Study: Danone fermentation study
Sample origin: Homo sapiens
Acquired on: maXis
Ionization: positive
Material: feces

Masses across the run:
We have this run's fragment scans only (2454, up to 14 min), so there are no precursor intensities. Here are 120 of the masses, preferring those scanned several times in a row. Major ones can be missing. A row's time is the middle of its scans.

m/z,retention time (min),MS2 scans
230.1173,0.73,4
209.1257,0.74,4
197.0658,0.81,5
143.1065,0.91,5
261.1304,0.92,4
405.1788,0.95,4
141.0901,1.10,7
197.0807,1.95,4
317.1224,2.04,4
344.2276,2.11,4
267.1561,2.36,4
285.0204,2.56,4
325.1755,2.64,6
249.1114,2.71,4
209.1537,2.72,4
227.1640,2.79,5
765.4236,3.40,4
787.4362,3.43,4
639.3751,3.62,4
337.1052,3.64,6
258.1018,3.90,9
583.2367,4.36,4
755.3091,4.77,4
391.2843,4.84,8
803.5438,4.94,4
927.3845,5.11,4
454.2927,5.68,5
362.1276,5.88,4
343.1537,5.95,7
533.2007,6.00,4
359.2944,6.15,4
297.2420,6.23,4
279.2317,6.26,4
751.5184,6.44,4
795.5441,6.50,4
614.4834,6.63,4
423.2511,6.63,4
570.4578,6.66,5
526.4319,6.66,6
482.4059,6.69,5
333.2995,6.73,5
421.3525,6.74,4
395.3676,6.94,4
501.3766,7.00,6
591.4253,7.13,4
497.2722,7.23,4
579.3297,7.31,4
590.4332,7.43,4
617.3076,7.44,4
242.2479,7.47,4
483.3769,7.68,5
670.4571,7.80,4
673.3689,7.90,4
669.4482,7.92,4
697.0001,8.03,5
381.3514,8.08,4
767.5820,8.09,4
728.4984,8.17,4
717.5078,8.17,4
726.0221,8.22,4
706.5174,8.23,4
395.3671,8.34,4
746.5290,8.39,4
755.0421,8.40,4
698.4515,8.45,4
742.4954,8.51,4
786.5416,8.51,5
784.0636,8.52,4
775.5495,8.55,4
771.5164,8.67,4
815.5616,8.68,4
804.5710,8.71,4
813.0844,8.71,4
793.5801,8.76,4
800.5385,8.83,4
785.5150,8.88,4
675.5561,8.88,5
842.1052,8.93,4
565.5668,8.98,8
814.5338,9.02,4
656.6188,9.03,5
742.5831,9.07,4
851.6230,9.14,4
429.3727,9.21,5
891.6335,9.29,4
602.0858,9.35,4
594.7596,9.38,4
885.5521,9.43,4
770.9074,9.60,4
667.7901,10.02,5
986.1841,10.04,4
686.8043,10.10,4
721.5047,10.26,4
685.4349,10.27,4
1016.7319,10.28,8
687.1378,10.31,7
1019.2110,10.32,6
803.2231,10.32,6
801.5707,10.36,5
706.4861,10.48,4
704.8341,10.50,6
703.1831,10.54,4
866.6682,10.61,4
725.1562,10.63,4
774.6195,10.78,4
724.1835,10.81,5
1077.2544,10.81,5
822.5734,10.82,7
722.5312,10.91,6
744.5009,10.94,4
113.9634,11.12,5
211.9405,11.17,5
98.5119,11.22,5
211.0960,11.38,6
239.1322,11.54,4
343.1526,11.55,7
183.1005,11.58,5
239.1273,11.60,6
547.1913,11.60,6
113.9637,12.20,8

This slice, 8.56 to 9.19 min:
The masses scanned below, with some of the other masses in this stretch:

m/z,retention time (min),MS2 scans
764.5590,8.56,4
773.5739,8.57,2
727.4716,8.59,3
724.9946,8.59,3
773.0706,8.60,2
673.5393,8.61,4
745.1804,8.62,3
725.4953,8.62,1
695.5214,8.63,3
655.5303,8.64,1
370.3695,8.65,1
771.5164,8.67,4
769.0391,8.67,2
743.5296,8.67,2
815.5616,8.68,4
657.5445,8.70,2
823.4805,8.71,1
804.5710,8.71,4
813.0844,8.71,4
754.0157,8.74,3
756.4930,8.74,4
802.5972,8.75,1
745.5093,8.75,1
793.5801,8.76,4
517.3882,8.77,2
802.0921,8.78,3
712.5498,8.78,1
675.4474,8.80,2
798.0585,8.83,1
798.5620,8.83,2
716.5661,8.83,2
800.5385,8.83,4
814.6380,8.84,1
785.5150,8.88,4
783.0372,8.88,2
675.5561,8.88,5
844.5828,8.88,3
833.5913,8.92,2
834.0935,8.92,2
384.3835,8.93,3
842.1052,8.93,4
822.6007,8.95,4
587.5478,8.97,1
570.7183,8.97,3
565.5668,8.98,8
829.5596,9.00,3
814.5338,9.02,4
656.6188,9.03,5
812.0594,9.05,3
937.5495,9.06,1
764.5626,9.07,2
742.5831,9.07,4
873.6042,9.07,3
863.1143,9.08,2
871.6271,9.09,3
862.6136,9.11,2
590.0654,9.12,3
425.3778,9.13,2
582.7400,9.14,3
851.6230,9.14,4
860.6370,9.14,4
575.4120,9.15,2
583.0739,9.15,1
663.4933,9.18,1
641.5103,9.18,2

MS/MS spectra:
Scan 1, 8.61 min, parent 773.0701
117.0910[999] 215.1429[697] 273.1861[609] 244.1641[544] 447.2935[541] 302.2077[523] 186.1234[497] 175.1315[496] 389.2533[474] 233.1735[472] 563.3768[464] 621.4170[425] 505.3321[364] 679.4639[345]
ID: No formula scored well. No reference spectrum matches.

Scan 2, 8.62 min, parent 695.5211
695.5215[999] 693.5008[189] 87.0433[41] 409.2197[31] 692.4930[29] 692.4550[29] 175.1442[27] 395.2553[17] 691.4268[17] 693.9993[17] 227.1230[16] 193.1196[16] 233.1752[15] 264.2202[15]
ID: Ion formula C42H72NaO6+; adduct and structure open. This ion alone may not settle the call.

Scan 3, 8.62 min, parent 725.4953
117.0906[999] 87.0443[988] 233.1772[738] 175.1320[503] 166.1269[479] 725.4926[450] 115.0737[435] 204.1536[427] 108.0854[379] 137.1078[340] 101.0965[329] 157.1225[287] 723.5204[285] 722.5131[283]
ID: Tentative composition C39H74KO9+. This ion alone may not settle the call.

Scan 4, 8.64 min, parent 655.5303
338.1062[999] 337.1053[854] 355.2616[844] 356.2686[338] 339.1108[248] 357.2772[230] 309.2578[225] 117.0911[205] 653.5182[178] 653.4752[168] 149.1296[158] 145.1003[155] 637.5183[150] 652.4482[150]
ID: Ion formula C42H71O5+; adduct and structure open.

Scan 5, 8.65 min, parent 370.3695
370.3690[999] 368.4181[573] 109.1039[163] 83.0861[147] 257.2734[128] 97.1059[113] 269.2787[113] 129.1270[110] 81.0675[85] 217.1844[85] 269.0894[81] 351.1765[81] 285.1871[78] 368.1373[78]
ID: Tentative composition C23H48NO2+. This scan alone may not settle the call.

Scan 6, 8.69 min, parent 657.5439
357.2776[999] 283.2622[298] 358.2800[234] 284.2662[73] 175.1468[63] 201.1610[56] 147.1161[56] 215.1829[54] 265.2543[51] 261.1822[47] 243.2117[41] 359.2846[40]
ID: C42H73O5+; most likely C42H72O5 as [M+H]+. No structure assigned. Likely class: Steroids and steroid derivatives.
Peak formulas, by exact mass:
147.1161 C11H15+
175.1468 C13H19+
243.2117 C18H27+
283.2622 C18H35O2+
357.2776 C24H37O2+

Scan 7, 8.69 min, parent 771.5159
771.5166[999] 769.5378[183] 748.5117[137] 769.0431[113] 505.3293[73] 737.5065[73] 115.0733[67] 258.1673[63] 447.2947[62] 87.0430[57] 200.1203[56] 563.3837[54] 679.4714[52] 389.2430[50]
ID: Low-mass fragments fit 87.0430 C4H7O2+. No formula scored well. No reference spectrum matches.

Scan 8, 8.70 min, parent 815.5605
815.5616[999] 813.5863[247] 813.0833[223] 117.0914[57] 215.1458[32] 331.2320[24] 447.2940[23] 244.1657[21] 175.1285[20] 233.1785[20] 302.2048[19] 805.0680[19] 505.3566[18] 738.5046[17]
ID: Low-mass fragments fit 117.0914 C6H13O2+. No formula scored well. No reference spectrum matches.

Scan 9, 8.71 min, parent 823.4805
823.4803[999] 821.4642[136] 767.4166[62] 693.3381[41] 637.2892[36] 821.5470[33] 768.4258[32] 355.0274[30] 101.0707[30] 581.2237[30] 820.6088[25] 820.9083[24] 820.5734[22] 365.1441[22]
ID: Tentative composition C42H72NaO14+. This scan alone may not settle the call.

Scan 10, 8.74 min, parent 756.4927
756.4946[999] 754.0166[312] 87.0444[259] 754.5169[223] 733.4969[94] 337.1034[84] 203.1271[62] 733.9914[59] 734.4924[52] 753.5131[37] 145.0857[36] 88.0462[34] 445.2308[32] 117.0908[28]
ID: Low-mass fragments fit 87.0444 C4H7O2+. No formula scored well. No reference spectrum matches.

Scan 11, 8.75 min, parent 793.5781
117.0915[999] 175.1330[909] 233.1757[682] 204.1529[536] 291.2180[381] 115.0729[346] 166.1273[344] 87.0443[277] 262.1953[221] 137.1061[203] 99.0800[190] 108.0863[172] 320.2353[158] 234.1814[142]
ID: Low-mass fragments fit 117.0915 C6H13O2+, 87.0443 C4H7O2+. No formula scored well. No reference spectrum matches.

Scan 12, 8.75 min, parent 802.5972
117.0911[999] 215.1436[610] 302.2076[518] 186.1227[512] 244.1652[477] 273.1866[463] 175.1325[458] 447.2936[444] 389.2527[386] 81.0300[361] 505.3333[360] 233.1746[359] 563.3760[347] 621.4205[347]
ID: Low-mass fragments fit 117.0911 C6H13O2+. No formula scored well. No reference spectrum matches.

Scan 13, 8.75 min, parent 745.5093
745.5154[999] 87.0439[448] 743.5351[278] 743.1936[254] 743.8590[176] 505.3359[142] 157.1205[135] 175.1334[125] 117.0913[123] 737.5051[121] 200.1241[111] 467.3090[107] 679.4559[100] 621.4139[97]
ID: Low-mass fragments fit 117.0913 C6H13O2+, 87.0439 C4H7O2+. No formula scored well. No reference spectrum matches.

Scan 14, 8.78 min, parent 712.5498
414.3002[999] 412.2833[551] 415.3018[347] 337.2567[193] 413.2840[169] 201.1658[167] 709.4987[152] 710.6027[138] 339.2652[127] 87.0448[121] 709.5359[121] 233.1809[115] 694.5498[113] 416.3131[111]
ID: Tentative composition C44H74NO6+.
Peak formulas, by exact mass:
87.0448 C4H7O2+
337.2567 C17H37O6+
412.2833 C26H38NO3+
414.3002 C26H40NO3+
Structure candidates for C44H73NO6 [M+H]+, most likely first:
CCCCCC=CCC=CCCCCCCCC(=O)OC1CCC2(C)C(CCC3C2CC(O)C2(C)C(C(C)CCC(=O)NCC(=O)O)CCC32)C1 21%
other 79%

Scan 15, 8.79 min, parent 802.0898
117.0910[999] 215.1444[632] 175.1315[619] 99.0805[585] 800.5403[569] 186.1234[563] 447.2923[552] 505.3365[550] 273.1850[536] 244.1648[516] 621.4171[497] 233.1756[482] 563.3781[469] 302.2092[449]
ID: Low-mass fragments fit 117.0910 C6H13O2+. No formula scored well. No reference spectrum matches.

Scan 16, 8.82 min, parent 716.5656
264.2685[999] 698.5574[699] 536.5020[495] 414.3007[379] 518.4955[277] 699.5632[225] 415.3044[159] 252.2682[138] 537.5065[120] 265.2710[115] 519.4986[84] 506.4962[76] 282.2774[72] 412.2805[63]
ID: C40H78NO9+; most likely C40H77NO9 as [M+H]+. No structure assigned.
Peak formulas, by exact mass:
252.2682 C17H34N+
264.2685 C18H34N+
282.2774 C18H36NO+
518.4955 C34H64NO2+
536.5020 C34H66NO3+
698.5574 C40H76NO8+ loss of H2O

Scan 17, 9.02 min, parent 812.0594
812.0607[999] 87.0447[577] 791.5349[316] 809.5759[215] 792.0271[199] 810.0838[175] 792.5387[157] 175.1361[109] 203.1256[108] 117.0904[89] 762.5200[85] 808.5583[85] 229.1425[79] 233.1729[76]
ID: Low-mass fragments fit 87.0447 C4H7O2+. No formula scored well. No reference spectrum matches.

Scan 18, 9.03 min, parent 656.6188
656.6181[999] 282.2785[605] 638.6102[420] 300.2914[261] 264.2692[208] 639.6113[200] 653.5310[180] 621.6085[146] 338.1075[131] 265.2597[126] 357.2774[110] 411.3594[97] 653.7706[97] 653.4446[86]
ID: Tentatively the lipid Cer 40:0;O4 (C40H81NO5, [M+H]+). This scan alone may not settle the call.
Peak formulas, by exact mass:
264.2692 C18H34N+
282.2785 C18H36NO+
638.6102 C40H80NO4+ loss of H2O
656.6181 precursor

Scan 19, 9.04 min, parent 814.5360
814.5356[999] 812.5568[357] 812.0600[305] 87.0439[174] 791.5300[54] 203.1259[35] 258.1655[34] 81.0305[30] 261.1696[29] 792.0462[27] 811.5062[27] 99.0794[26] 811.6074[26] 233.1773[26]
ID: Low-mass fragments fit 87.0439 C4H7O2+. No formula scored well. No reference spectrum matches.

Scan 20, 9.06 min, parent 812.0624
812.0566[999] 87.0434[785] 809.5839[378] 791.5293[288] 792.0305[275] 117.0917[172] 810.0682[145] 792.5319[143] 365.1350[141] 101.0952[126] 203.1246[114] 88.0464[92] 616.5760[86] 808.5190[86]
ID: Low-mass fragments fit 117.0917 C6H13O2+, 87.0434 C4H7O2+. No formula scored well. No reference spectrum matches.

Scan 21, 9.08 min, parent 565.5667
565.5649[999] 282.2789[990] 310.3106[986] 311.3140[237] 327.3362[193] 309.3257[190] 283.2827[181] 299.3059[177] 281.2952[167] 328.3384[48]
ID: [M+H]+ of C36H72N2O2; probably N-[2-(hexadecanoylamino)ethyl]octadecanamide, CCCCCCCCCCCCCCCCCC(=O)NCCNC(=O)CCCCCCCCCCCCCCC or a near isomer.
Peak formulas, by exact mass:
281.2952 C18H37N2+
282.2789 C18H36NO+
299.3059 C18H39N2O+
309.3257 C20H41N2+
310.3106 C20H40NO+
327.3362 C20H43N2O+
565.5649 precursor

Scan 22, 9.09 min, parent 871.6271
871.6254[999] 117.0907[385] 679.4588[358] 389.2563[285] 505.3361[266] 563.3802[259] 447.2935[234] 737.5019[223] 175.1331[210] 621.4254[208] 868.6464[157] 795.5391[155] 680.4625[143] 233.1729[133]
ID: No formula scored well. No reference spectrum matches.

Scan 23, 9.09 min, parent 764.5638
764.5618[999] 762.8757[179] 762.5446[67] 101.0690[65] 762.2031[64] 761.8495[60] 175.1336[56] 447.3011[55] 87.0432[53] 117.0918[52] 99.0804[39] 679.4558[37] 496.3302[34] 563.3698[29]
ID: Tentative composition C42H79NNaO9+. This ion alone may not settle the call.

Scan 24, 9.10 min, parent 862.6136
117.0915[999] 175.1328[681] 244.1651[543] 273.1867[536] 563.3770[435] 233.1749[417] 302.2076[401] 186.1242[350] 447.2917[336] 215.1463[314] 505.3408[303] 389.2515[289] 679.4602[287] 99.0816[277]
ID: Low-mass fragments fit 117.0915 C6H13O2+. No formula scored well. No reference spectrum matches.

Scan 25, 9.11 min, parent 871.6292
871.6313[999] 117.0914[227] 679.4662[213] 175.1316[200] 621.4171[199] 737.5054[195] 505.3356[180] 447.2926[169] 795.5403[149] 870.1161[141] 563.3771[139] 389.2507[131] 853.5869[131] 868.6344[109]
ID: Low-mass fragments fit 117.0914 C6H13O2+. No formula scored well. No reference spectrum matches.

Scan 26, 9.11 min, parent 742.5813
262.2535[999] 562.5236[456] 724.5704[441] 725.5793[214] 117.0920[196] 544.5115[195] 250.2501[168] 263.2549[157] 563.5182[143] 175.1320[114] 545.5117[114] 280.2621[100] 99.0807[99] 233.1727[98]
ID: C42H80NO9+; most likely C42H79NO9 as [M+H]+. No structure assigned. Likely class: Sphingolipids.
Peak formulas, by exact mass:
99.0807 C6H11O+
175.1320 C9H19O3+
262.2535 C18H32N+
280.2621 C18H34NO+
545.5117 C33H69O5+
563.5182 C40H67O+
724.5704 C42H78NO8+ loss of H2O
725.5793 C42H79NO8+•

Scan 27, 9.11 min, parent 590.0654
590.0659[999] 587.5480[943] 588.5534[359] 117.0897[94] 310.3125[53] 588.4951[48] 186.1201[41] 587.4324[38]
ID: Likely inorganic or metal-containing ion. This scan alone may not settle the call.

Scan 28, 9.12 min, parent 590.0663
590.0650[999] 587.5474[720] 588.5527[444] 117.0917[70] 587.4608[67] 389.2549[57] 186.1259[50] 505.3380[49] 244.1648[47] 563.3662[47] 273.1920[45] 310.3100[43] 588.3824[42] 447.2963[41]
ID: Likely inorganic or metal-containing ion.

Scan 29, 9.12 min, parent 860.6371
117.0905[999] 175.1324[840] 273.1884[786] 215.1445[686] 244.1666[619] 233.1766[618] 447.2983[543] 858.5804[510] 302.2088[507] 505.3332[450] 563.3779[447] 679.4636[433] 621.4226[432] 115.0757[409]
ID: Low-mass fragments fit 115.0757 C6H11O2+. No formula scored well. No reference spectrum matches.

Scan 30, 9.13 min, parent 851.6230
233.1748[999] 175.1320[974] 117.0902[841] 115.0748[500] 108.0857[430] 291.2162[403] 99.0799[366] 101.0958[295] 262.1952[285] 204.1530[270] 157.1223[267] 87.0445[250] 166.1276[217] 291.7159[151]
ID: Low-mass fragments fit 157.1223 C9H17O2+, 87.0445 C4H7O2+. No formula scored well. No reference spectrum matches.

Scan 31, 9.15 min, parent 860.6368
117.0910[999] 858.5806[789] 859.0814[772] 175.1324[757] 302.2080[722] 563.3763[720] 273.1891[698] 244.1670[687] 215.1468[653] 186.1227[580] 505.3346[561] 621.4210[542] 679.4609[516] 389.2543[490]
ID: Low-mass fragments fit 117.0910 C6H13O2+. No formula scored well. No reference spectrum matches.

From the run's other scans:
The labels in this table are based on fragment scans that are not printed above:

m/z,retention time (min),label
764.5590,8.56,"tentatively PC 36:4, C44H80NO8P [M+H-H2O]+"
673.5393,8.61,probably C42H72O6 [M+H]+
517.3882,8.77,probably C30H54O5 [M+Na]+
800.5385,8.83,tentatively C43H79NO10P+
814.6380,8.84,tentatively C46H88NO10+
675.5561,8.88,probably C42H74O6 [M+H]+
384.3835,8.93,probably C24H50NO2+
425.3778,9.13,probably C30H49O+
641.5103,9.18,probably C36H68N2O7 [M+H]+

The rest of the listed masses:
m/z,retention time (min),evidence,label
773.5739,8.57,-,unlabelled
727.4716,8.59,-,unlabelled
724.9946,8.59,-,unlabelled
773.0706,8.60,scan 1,unlabelled
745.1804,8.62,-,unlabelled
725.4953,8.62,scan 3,tentatively C39H74KO9+
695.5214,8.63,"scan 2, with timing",probably [M+Na]+ of the molecule that gives 673.5393 (C42H72O6)
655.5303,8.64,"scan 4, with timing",probably [M+H-H2O]+ of the molecule that gives 673.5393 (C42H72O6)
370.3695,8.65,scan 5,tentatively C23H48NO2+
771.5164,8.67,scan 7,unlabelled
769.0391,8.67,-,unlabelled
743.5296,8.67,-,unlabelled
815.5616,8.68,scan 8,unlabelled
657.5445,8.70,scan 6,probably C42H72O5 [M+H]+
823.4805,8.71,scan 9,tentatively C42H72NaO14+
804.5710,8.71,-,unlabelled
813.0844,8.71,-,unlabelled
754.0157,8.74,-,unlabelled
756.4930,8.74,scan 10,unlabelled
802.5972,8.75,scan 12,unlabelled
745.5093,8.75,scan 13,unlabelled
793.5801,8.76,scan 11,unlabelled
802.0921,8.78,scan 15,unlabelled
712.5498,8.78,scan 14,tentatively C44H74NO6+
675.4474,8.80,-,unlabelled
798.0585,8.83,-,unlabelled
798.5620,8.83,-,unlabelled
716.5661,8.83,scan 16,probably C40H77NO9 [M+H]+
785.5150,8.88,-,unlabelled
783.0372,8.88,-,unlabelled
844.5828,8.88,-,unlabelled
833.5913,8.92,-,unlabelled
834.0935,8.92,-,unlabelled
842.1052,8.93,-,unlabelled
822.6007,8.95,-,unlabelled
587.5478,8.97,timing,"probably [M+Na]+ of the molecule that gives 565.5668 (likely N-[2-(hexadecanoylamino)ethyl]octadecanamide or an isomer), usually a lab contaminant"
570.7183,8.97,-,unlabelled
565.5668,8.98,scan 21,"likely N-[2-(hexadecanoylamino)ethyl]octadecanamide or an isomer, C36H72N2O2 [M+H]+, usually a lab contaminant"
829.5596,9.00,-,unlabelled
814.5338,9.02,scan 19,unlabelled
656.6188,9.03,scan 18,"tentatively Cer 40:0;O4, C40H81NO5 [M+H]+"
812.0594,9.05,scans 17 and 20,unlabelled
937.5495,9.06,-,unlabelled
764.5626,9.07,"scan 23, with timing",probably [M+Na]+ of the molecule that gives 742.5831 (C42H79NO9)
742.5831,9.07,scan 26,probably C42H79NO9 [M+H]+
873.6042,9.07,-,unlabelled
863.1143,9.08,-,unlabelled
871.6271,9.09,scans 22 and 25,unlabelled
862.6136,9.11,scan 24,unlabelled
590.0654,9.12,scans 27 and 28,probably an inorganic or metal-containing ion
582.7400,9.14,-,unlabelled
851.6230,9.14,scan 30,unlabelled
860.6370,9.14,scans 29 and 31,unlabelled
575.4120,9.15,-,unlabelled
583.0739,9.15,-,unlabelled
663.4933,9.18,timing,probably [M+Na]+ of the molecule that gives 641.5103 (C36H68N2O7)

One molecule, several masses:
- At 8.61 min, 3 masses probably come from one molecule, C42H72O6: 673.5393 [M+H]+, 695.5214 [M+Na]+ and 655.5303 [M+H-H2O]+.
- At 8.98 min, 2 masses probably come from one molecule, likely N-[2-(hexadecanoylamino)ethyl]octadecanamide or an isomer (C36H72N2O2), usually a lab contaminant: 565.5668 [M+H]+ and 587.5478 [M+Na]+.
- At 9.07 min, 2 masses probably come from one molecule, C42H79NO9: 742.5831 [M+H]+ and 764.5626 [M+Na]+.
- At 9.18 min, 2 masses probably come from one molecule, C36H68N2O7: 641.5103 [M+H]+ and 663.4933 [M+Na]+.